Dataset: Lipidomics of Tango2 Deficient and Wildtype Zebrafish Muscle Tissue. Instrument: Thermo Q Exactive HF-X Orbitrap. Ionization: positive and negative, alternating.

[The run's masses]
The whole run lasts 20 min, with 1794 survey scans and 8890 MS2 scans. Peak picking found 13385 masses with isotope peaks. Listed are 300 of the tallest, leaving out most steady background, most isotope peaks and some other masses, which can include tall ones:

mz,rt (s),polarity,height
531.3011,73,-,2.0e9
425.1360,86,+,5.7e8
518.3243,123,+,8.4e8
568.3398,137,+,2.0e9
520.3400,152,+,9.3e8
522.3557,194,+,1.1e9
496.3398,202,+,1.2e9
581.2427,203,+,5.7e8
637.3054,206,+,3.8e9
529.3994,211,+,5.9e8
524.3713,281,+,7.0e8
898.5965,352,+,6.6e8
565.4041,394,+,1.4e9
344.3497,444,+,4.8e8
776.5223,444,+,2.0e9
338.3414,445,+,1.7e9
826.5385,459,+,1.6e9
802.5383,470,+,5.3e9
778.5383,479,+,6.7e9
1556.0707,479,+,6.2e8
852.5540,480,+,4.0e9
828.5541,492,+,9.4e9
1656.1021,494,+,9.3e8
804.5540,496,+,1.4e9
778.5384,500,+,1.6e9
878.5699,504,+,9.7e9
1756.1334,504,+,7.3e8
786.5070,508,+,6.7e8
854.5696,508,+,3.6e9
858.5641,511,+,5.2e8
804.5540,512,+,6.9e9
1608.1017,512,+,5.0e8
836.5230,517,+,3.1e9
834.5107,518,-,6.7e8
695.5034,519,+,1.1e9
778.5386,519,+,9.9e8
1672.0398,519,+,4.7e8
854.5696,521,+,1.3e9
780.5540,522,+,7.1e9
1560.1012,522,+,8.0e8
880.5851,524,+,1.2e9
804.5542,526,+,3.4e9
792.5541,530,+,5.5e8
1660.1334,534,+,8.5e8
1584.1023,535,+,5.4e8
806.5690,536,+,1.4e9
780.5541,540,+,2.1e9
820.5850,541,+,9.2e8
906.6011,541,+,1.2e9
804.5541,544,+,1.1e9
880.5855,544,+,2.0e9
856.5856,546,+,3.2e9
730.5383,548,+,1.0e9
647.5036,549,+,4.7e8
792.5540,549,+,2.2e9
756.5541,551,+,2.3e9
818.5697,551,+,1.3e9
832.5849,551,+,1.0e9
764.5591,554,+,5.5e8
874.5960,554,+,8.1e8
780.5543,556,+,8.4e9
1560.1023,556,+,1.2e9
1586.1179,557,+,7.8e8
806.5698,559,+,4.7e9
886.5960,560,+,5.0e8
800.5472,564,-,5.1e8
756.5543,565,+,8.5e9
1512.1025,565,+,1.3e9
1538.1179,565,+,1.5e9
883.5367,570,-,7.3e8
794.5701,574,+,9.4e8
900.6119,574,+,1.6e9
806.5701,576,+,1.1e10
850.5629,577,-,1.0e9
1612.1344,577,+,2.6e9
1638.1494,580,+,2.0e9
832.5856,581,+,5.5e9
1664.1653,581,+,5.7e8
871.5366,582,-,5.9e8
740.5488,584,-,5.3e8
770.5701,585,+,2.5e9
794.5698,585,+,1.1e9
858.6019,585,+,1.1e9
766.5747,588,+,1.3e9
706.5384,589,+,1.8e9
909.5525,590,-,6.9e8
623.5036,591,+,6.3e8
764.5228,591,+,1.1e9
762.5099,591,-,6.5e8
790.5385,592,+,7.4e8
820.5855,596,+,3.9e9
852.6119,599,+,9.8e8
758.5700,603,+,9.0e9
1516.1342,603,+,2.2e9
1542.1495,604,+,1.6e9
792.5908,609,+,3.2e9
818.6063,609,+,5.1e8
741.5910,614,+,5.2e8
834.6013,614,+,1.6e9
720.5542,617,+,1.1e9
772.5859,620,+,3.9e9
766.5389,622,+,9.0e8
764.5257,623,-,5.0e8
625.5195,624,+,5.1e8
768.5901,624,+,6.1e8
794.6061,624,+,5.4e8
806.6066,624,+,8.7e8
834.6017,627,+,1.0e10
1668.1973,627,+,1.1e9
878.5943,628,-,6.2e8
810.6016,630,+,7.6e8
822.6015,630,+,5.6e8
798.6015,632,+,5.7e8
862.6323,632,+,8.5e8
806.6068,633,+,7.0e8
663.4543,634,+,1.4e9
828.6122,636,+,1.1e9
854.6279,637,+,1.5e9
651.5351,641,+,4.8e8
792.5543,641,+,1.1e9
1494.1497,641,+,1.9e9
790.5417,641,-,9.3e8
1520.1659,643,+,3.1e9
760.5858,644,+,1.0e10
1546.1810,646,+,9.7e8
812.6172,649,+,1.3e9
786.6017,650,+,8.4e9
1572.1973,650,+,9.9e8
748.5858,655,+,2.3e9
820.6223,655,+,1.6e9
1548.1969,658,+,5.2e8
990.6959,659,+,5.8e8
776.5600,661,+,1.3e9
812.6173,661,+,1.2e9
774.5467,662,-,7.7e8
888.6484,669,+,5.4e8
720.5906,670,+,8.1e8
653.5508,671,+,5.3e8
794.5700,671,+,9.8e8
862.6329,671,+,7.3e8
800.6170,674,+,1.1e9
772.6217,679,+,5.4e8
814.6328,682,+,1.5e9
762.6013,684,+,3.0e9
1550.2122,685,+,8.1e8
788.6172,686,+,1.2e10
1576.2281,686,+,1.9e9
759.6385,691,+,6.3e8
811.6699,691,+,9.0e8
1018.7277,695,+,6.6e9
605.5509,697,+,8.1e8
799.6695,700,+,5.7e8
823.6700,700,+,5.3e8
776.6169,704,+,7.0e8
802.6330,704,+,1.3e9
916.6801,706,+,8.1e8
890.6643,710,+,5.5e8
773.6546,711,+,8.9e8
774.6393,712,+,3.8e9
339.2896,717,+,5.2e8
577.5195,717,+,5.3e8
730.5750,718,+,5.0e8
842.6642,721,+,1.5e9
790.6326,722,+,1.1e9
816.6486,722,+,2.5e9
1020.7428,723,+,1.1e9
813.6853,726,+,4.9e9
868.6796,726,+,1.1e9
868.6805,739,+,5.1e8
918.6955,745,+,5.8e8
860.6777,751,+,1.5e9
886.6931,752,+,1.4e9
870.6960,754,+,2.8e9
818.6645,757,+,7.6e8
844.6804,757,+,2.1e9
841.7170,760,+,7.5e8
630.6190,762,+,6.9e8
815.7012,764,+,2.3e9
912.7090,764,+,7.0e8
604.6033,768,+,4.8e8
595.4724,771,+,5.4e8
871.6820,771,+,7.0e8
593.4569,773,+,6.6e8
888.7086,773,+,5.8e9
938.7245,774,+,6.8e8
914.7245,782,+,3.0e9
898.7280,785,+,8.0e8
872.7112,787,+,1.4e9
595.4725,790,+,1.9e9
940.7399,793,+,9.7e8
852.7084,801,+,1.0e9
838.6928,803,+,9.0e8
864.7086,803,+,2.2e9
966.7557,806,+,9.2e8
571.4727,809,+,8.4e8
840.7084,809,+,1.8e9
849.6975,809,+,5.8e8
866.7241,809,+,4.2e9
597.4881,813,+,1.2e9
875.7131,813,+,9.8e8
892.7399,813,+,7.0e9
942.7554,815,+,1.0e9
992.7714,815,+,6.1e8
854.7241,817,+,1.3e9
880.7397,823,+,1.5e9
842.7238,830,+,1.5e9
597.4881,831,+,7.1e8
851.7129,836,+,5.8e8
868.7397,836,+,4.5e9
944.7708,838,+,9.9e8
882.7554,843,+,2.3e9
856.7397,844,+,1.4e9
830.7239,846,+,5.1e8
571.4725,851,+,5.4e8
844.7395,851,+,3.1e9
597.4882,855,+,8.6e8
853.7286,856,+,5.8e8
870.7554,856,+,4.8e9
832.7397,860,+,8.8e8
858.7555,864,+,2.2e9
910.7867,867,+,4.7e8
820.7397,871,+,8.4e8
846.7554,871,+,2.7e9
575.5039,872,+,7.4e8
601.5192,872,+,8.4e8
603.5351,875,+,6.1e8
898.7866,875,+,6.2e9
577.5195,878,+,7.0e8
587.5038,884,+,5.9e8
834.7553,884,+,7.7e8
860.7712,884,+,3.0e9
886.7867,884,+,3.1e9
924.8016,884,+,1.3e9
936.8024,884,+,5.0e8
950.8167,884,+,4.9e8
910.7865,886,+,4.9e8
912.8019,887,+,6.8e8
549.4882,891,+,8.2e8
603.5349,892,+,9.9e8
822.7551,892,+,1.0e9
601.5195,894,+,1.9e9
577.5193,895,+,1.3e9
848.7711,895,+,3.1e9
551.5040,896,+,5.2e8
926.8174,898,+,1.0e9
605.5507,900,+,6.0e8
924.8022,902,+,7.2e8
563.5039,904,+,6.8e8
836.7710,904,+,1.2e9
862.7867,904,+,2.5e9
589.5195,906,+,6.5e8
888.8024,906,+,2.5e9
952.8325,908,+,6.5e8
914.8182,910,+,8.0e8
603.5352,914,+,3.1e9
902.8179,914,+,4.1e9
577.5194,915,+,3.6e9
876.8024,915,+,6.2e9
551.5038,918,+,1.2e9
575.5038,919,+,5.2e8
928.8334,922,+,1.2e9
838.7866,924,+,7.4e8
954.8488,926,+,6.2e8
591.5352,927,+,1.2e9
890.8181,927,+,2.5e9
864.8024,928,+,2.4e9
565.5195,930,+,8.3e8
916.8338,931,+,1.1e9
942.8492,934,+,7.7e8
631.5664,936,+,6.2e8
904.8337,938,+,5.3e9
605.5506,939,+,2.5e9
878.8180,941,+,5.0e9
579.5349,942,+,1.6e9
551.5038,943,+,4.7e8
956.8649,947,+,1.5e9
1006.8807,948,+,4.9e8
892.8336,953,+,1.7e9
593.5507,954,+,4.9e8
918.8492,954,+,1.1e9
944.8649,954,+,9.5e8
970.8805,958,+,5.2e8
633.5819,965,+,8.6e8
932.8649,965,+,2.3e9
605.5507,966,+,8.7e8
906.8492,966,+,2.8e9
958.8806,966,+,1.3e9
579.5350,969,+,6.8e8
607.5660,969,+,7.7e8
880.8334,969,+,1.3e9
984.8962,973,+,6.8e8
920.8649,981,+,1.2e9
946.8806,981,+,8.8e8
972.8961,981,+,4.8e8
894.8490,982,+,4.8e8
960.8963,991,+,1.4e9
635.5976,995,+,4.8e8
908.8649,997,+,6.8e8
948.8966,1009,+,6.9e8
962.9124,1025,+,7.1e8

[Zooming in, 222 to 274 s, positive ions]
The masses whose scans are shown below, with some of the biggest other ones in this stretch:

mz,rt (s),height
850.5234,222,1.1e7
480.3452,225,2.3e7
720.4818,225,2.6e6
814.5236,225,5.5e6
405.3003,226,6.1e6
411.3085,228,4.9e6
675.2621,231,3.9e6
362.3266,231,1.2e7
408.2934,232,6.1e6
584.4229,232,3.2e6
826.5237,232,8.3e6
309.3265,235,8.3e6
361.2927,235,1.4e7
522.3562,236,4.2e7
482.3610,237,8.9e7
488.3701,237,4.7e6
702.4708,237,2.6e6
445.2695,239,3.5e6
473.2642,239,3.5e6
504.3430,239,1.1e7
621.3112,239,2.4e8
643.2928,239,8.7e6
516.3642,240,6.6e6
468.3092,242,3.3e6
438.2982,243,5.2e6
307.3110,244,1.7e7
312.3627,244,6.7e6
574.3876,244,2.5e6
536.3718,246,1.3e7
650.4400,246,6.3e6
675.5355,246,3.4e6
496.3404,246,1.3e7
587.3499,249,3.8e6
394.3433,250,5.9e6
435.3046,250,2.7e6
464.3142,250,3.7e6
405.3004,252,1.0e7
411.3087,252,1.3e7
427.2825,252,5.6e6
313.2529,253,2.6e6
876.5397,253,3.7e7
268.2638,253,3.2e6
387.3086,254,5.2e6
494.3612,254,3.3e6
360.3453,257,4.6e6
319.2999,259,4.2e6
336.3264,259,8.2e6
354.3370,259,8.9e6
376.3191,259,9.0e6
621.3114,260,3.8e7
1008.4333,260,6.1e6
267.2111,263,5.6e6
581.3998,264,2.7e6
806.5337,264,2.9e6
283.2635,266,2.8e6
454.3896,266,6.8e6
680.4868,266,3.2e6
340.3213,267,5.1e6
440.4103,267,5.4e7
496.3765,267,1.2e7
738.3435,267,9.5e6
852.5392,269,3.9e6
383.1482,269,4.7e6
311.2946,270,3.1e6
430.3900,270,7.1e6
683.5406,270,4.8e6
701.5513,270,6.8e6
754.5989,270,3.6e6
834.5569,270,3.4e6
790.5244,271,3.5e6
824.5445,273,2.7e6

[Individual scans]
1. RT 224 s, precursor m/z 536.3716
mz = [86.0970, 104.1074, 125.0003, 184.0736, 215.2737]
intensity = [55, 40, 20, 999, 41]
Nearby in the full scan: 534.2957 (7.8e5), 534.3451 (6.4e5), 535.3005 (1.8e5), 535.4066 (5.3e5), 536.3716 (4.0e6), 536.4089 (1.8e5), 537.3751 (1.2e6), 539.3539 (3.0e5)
lysophosphatidylcholine; LPC 19:1; C27H54NO7P; [M+H]+.
Peaks: m/z 86.0970 C5H12N+; m/z 104.1074 C5H14NO+; m/z 184.0736 C5H15NO4P+

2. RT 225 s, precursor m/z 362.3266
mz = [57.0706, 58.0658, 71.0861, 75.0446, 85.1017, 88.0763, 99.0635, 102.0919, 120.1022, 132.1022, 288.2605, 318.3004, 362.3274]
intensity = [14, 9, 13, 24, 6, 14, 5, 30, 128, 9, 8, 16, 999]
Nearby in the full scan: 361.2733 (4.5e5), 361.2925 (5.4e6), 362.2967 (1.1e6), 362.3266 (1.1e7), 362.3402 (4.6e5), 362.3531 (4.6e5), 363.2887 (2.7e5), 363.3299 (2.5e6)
Ion formula C20H44NO4+; adduct and structure open.
Peaks: m/z 57.0706 C4H9+; m/z 58.0658 C3H8N+; m/z 71.0861 C5H11+; m/z 75.0446 C3H7O2+; m/z 85.1017 C6H13+; m/z 88.0763 C4H10NO+; m/z 102.0919 C5H12NO+; m/z 120.1022 C5H14NO2+; m/z 132.1022 C6H14NO2+; m/z 318.3004 C18H40NO3+; m/z 362.3274 C20H44NO4+ precursor

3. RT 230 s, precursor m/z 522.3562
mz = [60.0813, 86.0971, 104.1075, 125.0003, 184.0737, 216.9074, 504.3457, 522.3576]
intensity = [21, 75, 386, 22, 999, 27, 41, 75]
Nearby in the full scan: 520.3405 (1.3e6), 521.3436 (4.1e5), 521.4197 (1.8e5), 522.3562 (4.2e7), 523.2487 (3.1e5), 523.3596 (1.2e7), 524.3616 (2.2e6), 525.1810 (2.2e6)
[M+H]+ of LPC 18:1, C26H52NO7P (rule-based lipid annotation).
Peaks: m/z 86.0971 C5H12N+; m/z 104.1075 C5H14NO+; m/z 184.0737 C5H15NO4P+; m/z 504.3457 C26H51NO6P+; m/z 522.3576 C26H53NO7P+ precursor

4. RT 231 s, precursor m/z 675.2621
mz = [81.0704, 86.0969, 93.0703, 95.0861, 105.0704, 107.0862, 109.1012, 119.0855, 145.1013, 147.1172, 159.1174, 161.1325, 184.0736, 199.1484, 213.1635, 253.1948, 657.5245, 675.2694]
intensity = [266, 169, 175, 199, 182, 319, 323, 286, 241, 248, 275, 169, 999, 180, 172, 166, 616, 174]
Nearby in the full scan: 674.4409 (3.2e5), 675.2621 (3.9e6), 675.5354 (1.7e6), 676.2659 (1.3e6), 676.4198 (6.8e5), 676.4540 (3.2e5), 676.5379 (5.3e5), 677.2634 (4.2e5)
By mass alone: 159.1174 C12H15+, 147.1172 C11H15+, 145.1013 C11H13+, 119.0855 C9H11+, 109.1012 C8H13+, 107.0862 C8H11+, 105.0704 C8H9+, 95.0861 C7H11+, 93.0703 C7H9+, 86.0969 C5H12N+, 81.0704 C6H9+.

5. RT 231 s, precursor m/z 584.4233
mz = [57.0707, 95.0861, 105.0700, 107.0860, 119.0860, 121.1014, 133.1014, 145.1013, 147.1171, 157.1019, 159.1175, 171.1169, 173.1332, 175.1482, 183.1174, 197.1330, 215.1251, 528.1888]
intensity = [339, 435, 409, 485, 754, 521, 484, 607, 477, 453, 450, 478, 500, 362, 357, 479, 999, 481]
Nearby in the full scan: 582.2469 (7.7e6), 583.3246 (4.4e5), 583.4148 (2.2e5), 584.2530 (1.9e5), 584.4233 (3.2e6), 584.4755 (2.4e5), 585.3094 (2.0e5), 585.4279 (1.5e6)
By mass alone: 173.1332 C13H17+, 171.1169 C13H15+, 159.1175 C12H15+, 157.1019 C12H13+, 147.1171 C11H15+, 145.1013 C11H13+, 133.1014 C10H13+, 121.1014 C9H13+, 119.0860 C9H11+, 107.0860 C8H11+, 105.0700 C8H9+, 95.0861 C7H11+, 57.0707 C4H9+.

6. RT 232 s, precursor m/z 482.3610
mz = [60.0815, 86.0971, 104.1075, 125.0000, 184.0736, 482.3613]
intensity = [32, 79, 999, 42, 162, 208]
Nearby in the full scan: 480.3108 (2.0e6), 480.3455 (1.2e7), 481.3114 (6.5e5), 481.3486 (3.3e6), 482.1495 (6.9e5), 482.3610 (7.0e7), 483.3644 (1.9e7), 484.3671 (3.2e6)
[M+H]+ of LPC O-16:0, C24H52NO6P; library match, given at the level the spectrum supports. (ether lysophosphatidylcholine).
Peaks: m/z 60.0815 C3H10N+; m/z 86.0971 C5H12N+; m/z 104.1075 C5H14NO+; m/z 125.0000 C2H6O4P+; m/z 184.0736 C5H15NO4P+; m/z 482.3613 C24H53NO6P+ precursor

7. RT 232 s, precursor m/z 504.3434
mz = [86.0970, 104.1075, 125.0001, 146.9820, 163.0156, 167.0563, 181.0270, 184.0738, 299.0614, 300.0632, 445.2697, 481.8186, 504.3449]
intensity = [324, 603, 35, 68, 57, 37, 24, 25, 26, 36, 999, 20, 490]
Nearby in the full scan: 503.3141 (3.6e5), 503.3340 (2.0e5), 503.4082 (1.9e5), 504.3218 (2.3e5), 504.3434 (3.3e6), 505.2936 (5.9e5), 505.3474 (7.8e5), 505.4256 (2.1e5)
Appears at about the same time as scan 6, and together they fit one molecule, C24H52NO6P, as [M+H]+ there and [M+Na]+ here. Tentatively the lipid LPC O-16:0 (C24H52NO6P, [M+Na]+).
Peaks: m/z 86.0970 C5H12N+; m/z 104.1075 C5H14NO+; m/z 146.9820 C2H5NaO4P+; m/z 445.2697 C21H43NaO6P+; m/z 504.3449 C24H52NNaO6P+ precursor

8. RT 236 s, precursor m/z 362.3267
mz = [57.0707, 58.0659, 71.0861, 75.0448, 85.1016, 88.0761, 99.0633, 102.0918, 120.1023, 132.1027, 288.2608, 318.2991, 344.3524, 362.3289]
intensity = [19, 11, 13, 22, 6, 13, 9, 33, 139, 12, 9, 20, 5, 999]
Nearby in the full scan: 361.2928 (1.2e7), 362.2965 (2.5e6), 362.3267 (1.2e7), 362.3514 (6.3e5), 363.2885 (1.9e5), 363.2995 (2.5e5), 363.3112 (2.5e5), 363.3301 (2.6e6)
Ion formula C20H44NO4+; adduct and structure open. Class: Organonitrogen compounds.
Peaks: m/z 57.0707 C4H9+; m/z 58.0659 C3H8N+; m/z 71.0861 C5H11+; m/z 75.0448 C3H7O2+; m/z 85.1016 C6H13+; m/z 88.0761 C4H10NO+; m/z 102.0918 C5H12NO+; m/z 120.1023 C5H14NO2+; m/z 132.1027 C6H14NO2+; m/z 362.3289 C20H44NO4+ precursor

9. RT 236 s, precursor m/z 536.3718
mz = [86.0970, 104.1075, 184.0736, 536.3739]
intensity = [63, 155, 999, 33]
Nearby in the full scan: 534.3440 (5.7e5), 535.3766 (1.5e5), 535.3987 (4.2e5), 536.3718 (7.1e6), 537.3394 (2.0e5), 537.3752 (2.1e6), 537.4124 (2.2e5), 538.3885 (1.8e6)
Lipid: LPC 19:1 (C27H54NO7P, [M+H]+).
Peaks: m/z 86.0970 C5H12N+; m/z 104.1075 C5H14NO+; m/z 184.0736 C5H15NO4P+; m/z 536.3739 C27H55NO7P+ precursor

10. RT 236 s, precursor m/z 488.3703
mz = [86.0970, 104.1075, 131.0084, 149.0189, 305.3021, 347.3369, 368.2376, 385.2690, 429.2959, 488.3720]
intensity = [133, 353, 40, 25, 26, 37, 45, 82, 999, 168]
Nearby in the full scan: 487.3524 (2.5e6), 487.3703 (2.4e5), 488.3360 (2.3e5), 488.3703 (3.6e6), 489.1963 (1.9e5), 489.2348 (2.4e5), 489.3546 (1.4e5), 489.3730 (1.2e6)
By mass alone: 104.1075 C5H14NO+, 86.0970 C5H12N+. Commonly read as 104.1075 (choline), though other structures fit.

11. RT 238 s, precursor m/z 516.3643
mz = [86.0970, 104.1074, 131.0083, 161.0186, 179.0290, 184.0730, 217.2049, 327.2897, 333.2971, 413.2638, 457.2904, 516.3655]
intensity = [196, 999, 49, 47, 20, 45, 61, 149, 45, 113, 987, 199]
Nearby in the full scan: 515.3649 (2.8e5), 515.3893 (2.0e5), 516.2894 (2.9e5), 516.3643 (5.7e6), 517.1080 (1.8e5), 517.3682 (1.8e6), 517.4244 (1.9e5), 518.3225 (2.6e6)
By mass alone: 104.1074 C5H14NO+, 86.0970 C5H12N+. Commonly read as 104.1074 (choline), though other structures fit.

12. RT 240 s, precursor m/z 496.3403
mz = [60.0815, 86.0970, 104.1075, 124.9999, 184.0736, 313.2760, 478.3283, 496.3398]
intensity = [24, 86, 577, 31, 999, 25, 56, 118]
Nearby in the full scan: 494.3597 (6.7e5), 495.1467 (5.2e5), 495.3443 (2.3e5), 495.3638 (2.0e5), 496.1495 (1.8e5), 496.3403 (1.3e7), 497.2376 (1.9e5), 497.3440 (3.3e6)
Fragments are those of a lysophosphatidylcholine. Mass fits LPC 16:0, C24H50NO7P, as [M+H]+.
Peaks: m/z 86.0970 C5H12N+; m/z 104.1075 C5H14NO+; m/z 184.0736 C5H15NO4P+; m/z 496.3398 C24H51NO7P+ precursor

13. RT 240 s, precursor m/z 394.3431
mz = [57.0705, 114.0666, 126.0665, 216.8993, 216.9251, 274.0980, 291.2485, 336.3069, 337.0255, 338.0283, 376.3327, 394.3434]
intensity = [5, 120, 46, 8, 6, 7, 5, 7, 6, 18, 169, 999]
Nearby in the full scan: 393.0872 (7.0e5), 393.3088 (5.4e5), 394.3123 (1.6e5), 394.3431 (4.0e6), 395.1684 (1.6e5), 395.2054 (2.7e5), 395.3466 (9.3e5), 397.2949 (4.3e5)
Ion formula probably C23H44N3O2+.
Peaks: m/z 114.0666 C4H8N3O+; m/z 126.0665 C5H8N3O+; m/z 376.3327 C23H42N3O+; m/z 394.3434 C23H44N3O2+ precursor

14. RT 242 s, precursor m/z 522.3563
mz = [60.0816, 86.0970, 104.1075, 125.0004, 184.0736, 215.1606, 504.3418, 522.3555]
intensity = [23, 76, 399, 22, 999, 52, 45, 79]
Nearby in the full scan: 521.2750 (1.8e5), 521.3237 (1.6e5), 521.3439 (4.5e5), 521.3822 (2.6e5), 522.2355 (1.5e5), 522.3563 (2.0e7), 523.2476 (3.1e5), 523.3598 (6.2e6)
Lipid: LPC 18:1 (C26H52NO7P, [M+H]+).
Peaks: m/z 86.0970 C5H12N+; m/z 104.1075 C5H14NO+; m/z 184.0736 C5H15NO4P+; m/z 522.3555 C26H53NO7P+ precursor

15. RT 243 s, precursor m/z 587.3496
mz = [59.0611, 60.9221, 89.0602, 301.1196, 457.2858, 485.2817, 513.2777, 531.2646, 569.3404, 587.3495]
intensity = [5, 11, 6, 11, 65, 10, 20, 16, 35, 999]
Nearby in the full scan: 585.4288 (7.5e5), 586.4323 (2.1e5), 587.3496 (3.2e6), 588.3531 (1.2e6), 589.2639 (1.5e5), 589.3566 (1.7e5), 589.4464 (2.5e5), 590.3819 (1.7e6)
Ion C31H52N2NaO5S+, likely [M+Na]+ of C31H52N2O5S; structure open.
Peaks: m/z 59.0611 C2H7N2+; m/z 485.2817 C26H42N2NaO3S+; m/z 513.2777 C27H42N2NaO4S+; m/z 569.3404 C31H50N2NaO4S+; m/z 587.3495 C31H52N2NaO5S+ precursor
Possible structures for C31H52N2O5S [M+Na]+ (probability): CCCCCC=CCC=CCC=CCC=CCCCC(=O)SCCNC(=O)CCNC(=O)C(O)C(C)(C)CO (in silico): 20%; not listed: 80%

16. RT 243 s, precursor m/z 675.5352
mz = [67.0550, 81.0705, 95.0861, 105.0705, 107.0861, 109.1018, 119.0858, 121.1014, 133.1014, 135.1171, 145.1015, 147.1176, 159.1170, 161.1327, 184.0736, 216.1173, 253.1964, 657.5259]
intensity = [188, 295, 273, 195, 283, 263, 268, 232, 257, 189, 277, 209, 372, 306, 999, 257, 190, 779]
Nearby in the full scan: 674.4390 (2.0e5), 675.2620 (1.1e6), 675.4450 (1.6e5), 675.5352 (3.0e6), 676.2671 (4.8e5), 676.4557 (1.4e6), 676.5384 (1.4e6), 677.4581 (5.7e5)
Tentative formulas, best first: C45H71O4+, score 0.74; C37H75N2O6S+, score 0.18. If right, neutral C45H70O4, [M+H]+. Assuming C45H71O4+: fragments: 657.5259 C45H69O3+, 253.1964 C19H25+, 161.1327 C12H17+, 159.1170 C12H15+, 147.1176 C11H15+, 145.1015 C11H13+, 135.1171 C10H15+, 133.1014 C10H13+, 121.1014 C9H13+, 119.0858 C9H11+, 109.1018 C8H13+, 107.0861 C8H11+, 105.0705 C8H9+, 95.0861 C7H11+, 81.0705 C6H9+, 67.0550 C5H7+. Precursor loses H2O to 657.5259.

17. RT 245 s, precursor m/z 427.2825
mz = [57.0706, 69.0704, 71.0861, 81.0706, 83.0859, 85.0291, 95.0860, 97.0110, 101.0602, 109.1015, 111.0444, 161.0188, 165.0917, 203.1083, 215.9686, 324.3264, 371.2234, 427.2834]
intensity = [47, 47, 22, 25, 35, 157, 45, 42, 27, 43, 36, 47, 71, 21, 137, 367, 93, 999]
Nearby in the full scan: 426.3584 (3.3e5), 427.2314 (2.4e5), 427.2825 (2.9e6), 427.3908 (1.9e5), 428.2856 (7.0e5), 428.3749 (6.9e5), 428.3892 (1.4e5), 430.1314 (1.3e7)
Ion formula C25H40NaO4+; adduct and structure open. Another ion of the same compound would help confirm this.

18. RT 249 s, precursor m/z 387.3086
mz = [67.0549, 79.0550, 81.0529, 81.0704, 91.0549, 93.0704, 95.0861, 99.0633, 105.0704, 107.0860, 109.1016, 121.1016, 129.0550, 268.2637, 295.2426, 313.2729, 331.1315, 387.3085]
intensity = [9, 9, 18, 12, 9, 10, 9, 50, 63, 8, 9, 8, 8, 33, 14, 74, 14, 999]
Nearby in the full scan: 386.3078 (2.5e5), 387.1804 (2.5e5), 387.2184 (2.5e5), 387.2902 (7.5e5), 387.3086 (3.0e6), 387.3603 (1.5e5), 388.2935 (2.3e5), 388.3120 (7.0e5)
By mass alone: 129.0550 C6H9O3+, 121.1016 C9H13+, 109.1016 C8H13+, 107.0860 C8H11+, 105.0704 C8H9+, 95.0861 C7H11+, 93.0704 C7H9+, 91.0549 C7H7+, 81.0704 C6H9+, 79.0550 C6H7+, 67.0549 C5H7+.

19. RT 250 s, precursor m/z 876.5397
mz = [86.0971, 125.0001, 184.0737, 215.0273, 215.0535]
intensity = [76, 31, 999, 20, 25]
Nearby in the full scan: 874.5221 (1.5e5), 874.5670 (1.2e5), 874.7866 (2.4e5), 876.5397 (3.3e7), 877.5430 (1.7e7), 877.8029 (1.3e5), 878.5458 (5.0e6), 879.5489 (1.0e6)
Ion formula probably C48H79NO11P+. This scan alone may not settle the call.
Peaks: m/z 86.0971 C5H12N+; m/z 184.0737 C5H15NO4P+

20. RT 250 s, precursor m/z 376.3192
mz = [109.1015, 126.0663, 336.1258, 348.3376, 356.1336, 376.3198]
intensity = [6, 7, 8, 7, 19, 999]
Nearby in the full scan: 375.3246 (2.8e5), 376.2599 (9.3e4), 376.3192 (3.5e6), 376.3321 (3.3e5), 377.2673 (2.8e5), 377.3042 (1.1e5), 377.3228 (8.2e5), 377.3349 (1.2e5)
Ion formula C22H43NNaO2+; adduct and structure open. Another ion of the same compound would help confirm this.

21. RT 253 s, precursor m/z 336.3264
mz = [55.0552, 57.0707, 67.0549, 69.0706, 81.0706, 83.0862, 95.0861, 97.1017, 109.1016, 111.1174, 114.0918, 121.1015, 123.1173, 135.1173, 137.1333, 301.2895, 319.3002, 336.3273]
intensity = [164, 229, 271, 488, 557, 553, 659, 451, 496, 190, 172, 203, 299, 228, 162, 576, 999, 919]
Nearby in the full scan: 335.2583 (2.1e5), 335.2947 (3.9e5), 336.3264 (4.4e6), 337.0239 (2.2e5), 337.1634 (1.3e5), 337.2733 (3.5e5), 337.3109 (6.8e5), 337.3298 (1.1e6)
Tentatively the lipid FA 22:2 amide (C22H41NO, [M+H]+).
Peaks: m/z 55.0552 C4H7+; m/z 57.0707 C4H9+; m/z 67.0549 C5H7+; m/z 69.0706 C5H9+; m/z 81.0706 C6H9+; m/z 83.0862 C6H11+; m/z 95.0861 C7H11+; m/z 97.1017 C7H13+; m/z 109.1016 C8H13+; m/z 111.1174 C8H15+; m/z 114.0918 C6H12NO+; m/z 121.1015 C9H13+; m/z 123.1173 C9H15+; m/z 135.1173 C10H15+; m/z 137.1333 C10H17+; m/z 301.2895 C22H37+; m/z 319.3002 C22H39O+; m/z 336.3273 C22H42NO+ precursor

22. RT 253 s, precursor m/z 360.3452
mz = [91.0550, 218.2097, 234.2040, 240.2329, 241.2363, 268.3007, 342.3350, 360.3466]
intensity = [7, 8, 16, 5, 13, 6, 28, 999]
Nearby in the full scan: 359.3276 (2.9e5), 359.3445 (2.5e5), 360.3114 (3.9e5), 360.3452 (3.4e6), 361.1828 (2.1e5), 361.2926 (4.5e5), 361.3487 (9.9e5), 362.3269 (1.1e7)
Precursor loses H2O to 342.3350. By mass alone: 91.0550 C7H7+. Commonly read as 91.0550 (benzyl or tropylium), though other structures fit.

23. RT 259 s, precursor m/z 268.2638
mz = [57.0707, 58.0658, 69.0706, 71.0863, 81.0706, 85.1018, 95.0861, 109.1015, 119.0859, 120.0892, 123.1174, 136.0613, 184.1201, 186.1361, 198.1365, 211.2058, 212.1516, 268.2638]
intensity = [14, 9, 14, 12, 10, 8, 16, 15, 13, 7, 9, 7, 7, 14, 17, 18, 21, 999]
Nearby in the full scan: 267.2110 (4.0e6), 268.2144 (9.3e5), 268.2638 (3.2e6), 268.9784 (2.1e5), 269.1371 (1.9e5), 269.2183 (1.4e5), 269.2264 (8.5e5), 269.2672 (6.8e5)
Ion formula probably C17H34NO+.
Peaks: m/z 57.0707 C4H9+; m/z 58.0658 C3H8N+; m/z 69.0706 C5H9+; m/z 71.0863 C5H11+; m/z 81.0706 C6H9+; m/z 85.1018 C6H13+; m/z 95.0861 C7H11+; m/z 109.1015 C8H13+; m/z 119.0859 C9H11+; m/z 123.1174 C9H15+; m/z 211.2058 C14H27O+; m/z 268.2638 C17H34NO+ precursor

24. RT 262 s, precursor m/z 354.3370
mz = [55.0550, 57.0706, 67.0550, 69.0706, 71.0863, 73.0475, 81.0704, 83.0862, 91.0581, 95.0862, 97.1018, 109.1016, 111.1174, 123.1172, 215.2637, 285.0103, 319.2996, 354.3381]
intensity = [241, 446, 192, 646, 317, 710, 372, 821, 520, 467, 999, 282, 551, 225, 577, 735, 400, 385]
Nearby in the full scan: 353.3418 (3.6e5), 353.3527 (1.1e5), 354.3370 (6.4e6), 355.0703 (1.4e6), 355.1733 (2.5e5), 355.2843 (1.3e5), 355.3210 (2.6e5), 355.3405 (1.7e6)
Ion formula probably C22H44NO2+.
Peaks: m/z 55.0550 C4H7+; m/z 57.0706 C4H9+; m/z 67.0550 C5H7+; m/z 69.0706 C5H9+; m/z 71.0863 C5H11+; m/z 81.0704 C6H9+; m/z 83.0862 C6H11+; m/z 95.0862 C7H11+; m/z 97.1018 C7H13+; m/z 109.1016 C8H13+; m/z 111.1174 C8H15+; m/z 123.1172 C9H15+; m/z 354.3381 C22H44NO2+ precursor

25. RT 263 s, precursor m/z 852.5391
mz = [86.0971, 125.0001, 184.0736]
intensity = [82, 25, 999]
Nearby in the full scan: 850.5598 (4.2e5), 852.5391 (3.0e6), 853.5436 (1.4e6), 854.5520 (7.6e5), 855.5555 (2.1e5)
Ion formula probably C46H79NO11P+. Class: Glycerophospholipids.
Peaks: m/z 86.0971 C5H12N+; m/z 184.0736 C5H15NO4P+

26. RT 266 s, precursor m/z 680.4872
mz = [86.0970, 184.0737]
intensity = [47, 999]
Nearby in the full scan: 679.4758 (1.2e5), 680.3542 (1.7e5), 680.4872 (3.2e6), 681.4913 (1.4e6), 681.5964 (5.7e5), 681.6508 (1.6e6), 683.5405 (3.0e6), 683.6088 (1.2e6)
Ion formula probably C35H71NO9P+. Class: Glycerophospholipids.
Peaks: m/z 86.0970 C5H12N+; m/z 184.0737 C5H15NO4P+

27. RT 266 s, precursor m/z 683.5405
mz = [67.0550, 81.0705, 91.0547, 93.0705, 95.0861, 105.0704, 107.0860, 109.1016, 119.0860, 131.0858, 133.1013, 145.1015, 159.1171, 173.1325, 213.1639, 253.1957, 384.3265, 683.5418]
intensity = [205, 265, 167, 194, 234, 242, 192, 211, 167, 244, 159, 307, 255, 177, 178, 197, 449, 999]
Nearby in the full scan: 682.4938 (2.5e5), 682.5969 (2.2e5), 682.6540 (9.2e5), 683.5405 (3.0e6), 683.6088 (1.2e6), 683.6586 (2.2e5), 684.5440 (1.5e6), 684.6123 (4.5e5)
By mass alone: 173.1325 C13H17+, 159.1171 C12H15+, 145.1015 C11H13+, 133.1013 C10H13+, 131.0858 C10H11+, 119.0860 C9H11+, 109.1016 C8H13+, 107.0860 C8H11+, 105.0704 C8H9+, 95.0861 C7H11+, 93.0705 C7H9+, 91.0547 C7H7+, 81.0705 C6H9+, 67.0550 C5H7+. Commonly read as 91.0547 (benzyl or tropylium), though other structures fit.

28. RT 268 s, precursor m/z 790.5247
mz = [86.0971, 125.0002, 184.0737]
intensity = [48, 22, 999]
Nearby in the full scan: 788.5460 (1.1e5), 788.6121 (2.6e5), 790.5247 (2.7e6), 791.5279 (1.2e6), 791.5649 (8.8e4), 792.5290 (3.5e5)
Ion formula probably C41H77NO11P+.
Peaks: m/z 86.0971 C5H12N+; m/z 184.0737 C5H15NO4P+

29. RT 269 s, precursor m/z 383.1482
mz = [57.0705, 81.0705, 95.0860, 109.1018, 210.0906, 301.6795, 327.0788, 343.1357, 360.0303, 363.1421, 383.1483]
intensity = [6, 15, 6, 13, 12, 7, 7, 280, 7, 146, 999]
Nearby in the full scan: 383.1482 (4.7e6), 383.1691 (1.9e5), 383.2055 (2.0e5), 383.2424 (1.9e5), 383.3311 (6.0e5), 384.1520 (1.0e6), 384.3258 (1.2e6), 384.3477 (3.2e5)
Precursor loses HF to 363.1421. By mass alone: 81.0705 C6H9+.

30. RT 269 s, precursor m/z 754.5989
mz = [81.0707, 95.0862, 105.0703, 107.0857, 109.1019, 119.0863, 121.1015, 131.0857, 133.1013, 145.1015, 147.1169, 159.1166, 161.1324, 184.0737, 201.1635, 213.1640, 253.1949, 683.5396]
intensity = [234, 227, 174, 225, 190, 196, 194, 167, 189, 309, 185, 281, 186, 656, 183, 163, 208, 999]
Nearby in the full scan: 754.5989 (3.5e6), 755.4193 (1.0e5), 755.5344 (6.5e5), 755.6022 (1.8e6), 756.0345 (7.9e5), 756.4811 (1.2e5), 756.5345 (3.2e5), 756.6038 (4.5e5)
Tentative formulas, best first: C40H85NO9P+, score 0.08. By mass alone: 147.1169 C11H15+, 145.1015 C11H13+, 133.1013 C10H13+, 131.0857 C10H11+, 121.1015 C9H13+, 119.0863 C9H11+, 109.1019 C8H13+, 107.0857 C8H11+, 105.0703 C8H9+, 95.0862 C7H11+, 81.0707 C6H9+.

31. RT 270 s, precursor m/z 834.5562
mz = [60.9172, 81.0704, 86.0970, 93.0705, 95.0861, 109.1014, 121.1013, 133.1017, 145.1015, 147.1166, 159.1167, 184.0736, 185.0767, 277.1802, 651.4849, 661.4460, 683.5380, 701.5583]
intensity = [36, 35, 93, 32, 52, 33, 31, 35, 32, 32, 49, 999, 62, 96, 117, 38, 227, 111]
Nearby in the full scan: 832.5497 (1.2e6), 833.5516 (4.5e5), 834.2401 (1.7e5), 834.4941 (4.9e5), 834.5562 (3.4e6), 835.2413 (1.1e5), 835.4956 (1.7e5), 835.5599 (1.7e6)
By mass alone: 95.0861 C7H11+, 86.0970 C5H12N+.

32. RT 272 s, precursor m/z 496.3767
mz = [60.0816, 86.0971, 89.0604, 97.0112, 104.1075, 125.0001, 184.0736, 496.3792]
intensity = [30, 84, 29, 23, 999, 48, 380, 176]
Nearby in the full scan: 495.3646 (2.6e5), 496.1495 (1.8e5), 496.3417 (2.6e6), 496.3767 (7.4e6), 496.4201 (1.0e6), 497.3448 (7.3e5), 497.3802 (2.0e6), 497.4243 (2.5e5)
Likely the lipid LPC O-17:0 (C25H54NO6P, [M+H]+).
Peaks: m/z 86.0971 C5H12N+; m/z 104.1075 C5H14NO+; m/z 125.0001 C2H6O4P+; m/z 184.0736 C5H15NO4P+; m/z 496.3792 C25H55NO6P+ precursor

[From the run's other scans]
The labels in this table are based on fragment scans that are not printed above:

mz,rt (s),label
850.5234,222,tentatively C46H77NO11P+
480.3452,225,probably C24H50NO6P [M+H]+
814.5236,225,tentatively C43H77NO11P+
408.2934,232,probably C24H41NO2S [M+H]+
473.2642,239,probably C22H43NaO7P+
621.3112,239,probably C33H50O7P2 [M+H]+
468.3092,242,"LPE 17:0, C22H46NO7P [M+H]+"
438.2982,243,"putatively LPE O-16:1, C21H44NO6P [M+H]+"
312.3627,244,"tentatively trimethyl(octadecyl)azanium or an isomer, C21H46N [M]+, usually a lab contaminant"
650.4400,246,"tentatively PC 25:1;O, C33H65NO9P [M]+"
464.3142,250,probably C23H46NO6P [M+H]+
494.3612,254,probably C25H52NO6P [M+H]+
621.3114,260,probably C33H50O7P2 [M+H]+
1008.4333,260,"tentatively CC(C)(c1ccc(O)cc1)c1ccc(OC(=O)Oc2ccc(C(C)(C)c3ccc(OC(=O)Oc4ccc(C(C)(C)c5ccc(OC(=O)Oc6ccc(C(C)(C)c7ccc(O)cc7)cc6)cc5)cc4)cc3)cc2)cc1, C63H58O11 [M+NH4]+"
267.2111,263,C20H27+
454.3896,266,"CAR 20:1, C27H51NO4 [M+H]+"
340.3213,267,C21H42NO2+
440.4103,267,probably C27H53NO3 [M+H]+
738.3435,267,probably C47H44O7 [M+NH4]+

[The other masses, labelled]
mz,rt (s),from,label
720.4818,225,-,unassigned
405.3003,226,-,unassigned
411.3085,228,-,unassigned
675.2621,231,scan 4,unassigned
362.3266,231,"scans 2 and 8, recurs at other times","C20H44NO4+ (perhaps background, or a peak's tail)"
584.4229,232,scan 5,unassigned
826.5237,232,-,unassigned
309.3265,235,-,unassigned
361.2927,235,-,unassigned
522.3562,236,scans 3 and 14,"LPC 18:1, C26H52NO7P [M+H]+"
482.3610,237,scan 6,"putatively LPC O-16:0, C24H52NO6P [M+H]+"
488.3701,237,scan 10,unassigned
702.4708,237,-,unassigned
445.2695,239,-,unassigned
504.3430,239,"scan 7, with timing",probably [M+Na]+ of the molecule that gives 482.3610 (putatively LPC O-16:0)
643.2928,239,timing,probably [M+Na]+ of the molecule that gives 621.3112 (C33H50O7P2)
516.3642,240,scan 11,unassigned
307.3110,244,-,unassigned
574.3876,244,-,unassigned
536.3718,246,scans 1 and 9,"LPC 19:1, C27H54NO7P [M+H]+"
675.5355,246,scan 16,unassigned
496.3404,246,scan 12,"LPC 16:0, C24H50NO7P [M+H]+"
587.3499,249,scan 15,probably C31H52N2O5S [M+Na]+
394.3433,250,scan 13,tentatively C23H44N3O2+
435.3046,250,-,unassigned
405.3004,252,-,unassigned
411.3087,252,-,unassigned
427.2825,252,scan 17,probably C25H40NaO4+
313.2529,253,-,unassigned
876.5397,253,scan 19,tentatively C48H79NO11P+
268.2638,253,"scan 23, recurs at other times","tentatively C17H34NO+ (perhaps background, or a peak's tail)"
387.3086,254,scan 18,unassigned
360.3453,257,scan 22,unassigned
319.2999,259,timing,"probably [M+H-NH3]+ of the molecule that gives 336.3264 (tentatively FA 22:2 amide), usually a lab contaminant"
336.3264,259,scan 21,"tentatively FA 22:2 amide, C22H41NO [M+H]+, usually a lab contaminant"
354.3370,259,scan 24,"tentatively C22H44NO2+, which with 376.3191 fits [M+H]+ of C22H43NO2"
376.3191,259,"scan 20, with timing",probably [M+Na]+ of the molecule that gives 354.3370 (tentatively C22H43NO2)
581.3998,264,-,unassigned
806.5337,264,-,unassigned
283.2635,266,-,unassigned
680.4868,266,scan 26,tentatively C35H71NO9P+
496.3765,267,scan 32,"likely LPC O-17:0, C25H54NO6P [M+H]+"
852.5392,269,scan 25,tentatively C46H79NO11P+
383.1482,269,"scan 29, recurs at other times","unassigned (perhaps background, or a peak's tail)"
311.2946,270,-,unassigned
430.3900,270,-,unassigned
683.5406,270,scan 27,unassigned
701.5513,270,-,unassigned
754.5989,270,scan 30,unassigned
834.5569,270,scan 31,unassigned
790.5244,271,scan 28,tentatively C41H77NO11P+
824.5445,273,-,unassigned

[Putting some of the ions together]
- At 237 s, 2 masses probably come from one molecule, putatively LPC O-16:0 (C24H52NO6P): 482.3610 [M+H]+ and 504.3430 [M+Na]+.
- At 239 s, 2 masses probably come from one molecule, C33H50O7P2: 621.3112 [M+H]+ and 643.2928 [M+Na]+.
- At 259 s, 2 masses probably come from one molecule, tentatively FA 22:2 amide (C22H41NO), usually a lab contaminant: 336.3264 [M+H]+ and 319.2999 [M+H-NH3]+.
- At 259 s, 2 masses probably come from one molecule, C22H43NO2: 354.3370 [M+H]+ and 376.3191 [M+Na]+.